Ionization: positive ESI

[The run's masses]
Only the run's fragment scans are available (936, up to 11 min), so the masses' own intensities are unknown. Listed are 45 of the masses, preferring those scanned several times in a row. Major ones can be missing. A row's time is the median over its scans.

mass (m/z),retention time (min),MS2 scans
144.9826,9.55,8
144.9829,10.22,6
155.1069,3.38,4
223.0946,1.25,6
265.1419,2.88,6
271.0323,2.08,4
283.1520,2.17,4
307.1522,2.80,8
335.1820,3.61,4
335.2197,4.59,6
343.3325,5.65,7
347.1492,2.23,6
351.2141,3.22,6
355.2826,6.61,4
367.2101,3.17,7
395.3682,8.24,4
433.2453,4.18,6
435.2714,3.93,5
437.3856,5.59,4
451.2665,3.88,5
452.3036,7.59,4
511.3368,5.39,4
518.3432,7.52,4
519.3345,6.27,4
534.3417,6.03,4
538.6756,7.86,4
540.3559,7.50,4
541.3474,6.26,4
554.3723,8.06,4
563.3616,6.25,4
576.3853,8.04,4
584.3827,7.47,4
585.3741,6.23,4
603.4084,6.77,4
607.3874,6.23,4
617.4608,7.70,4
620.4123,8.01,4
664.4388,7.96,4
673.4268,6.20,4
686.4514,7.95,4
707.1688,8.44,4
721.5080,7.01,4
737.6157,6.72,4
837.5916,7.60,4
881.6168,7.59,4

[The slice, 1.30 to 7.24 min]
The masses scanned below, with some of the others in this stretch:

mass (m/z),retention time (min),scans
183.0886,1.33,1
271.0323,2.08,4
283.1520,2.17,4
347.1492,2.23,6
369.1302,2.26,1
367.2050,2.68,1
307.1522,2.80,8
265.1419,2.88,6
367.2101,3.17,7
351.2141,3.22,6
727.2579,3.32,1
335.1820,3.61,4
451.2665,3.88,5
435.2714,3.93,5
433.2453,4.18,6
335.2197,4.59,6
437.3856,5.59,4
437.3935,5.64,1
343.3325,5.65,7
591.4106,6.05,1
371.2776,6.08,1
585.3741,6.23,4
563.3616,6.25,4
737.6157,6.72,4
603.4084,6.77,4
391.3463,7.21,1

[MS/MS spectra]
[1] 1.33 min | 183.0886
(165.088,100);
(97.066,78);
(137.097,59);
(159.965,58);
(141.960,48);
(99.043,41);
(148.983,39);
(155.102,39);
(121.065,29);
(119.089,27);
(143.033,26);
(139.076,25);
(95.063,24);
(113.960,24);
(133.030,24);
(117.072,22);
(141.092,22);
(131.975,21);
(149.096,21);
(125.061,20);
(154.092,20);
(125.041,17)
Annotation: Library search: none. No formula scored well. Low-mass fragments fit 121.065 C8H9O+.

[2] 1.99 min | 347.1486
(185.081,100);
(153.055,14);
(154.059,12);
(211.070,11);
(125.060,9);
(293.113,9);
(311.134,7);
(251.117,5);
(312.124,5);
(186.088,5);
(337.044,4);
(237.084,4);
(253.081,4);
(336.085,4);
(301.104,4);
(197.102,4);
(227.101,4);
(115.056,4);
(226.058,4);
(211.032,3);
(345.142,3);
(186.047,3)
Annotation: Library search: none. No formula scored well. Low-mass fragments fit 153.055 C8H9O3+, 125.060 C7H9O2+.

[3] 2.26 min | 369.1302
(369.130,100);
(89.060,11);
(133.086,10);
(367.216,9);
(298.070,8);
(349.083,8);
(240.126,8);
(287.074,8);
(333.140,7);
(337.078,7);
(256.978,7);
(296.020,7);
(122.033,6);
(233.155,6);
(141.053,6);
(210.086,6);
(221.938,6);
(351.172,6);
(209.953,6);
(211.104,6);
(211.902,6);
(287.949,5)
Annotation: Ion formula probably C19H22NaO6+. This ion alone may not settle the call.

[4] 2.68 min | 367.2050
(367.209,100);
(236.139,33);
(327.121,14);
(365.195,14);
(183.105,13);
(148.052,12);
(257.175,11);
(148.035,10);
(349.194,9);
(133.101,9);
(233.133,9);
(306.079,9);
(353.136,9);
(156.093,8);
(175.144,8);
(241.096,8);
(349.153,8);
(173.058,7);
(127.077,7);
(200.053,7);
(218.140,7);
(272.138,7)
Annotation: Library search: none. No formula scored well. Precursor loses H2O to 349.194. Low-mass fragments fit 133.101 C10H13+.

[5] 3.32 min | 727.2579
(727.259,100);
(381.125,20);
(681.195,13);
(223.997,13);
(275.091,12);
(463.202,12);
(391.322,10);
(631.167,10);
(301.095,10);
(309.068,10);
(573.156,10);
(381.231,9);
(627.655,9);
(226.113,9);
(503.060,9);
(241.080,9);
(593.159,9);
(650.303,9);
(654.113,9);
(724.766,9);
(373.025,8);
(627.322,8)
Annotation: Ion formula probably C35H44NaO15+. This ion alone may not settle the call.

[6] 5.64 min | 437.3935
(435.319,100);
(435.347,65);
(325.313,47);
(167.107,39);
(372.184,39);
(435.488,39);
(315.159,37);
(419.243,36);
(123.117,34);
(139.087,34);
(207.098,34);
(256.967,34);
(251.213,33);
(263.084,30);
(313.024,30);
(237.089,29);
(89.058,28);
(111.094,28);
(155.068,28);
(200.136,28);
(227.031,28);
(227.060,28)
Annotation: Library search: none. No formula scored well. Low-mass fragments fit 139.087 C7H11N2O+, 123.117 C9H15+.

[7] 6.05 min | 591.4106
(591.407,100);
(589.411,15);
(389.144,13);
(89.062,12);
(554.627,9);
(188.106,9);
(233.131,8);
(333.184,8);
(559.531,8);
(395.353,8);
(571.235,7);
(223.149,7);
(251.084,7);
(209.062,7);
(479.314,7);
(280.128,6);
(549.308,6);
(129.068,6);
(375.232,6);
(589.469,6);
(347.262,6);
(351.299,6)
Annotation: Ion formula probably C29H60NaO10+. This ion alone may not settle the call.

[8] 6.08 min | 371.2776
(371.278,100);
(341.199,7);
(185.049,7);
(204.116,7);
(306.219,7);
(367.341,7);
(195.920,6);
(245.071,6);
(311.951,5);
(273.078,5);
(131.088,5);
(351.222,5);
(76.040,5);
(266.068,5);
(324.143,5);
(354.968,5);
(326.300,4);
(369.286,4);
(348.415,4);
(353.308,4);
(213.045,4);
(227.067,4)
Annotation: Ion formula probably C19H40NaO5+. This ion alone may not settle the call.

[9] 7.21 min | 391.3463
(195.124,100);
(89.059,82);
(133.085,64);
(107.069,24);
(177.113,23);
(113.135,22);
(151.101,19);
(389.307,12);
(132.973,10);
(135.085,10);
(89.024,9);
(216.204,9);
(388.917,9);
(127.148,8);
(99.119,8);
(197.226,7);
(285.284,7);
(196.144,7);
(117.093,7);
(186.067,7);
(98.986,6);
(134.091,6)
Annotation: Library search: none. No formula scored well. Low-mass fragments fit 127.148 C9H19+, 107.069 C4H11O3+, 89.024 C3H5O3+.

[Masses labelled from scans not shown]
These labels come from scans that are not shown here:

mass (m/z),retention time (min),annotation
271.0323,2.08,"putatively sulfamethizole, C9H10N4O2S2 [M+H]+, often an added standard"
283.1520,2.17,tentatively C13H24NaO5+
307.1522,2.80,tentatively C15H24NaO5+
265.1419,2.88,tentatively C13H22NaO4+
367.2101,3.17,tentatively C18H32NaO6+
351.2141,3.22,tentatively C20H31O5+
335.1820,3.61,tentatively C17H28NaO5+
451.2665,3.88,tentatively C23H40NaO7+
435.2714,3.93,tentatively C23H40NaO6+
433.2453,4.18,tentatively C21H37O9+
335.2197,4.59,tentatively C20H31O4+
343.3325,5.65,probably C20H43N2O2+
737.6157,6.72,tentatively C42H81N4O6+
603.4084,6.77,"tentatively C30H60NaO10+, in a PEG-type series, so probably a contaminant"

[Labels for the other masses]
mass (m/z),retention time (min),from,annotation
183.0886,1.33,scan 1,unlabelled
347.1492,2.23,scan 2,unlabelled
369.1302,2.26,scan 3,tentatively C19H22NaO6+
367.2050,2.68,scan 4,unlabelled
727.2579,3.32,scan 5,tentatively C35H44NaO15+
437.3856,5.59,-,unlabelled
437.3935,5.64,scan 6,unlabelled
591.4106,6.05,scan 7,"tentatively C29H60NaO10+, in a PEG-type series, so probably a contaminant"
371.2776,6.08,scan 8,"tentatively C19H40NaO5+, in a PEG-type series, so probably a contaminant"
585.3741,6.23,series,"probably a PEG-type polymer or detergent, one of a series 44.026 Da apart in neutral mass"
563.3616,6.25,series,"probably a PEG-type polymer or detergent, one of a series 44.026 Da apart in neutral mass"
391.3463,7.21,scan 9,unlabelled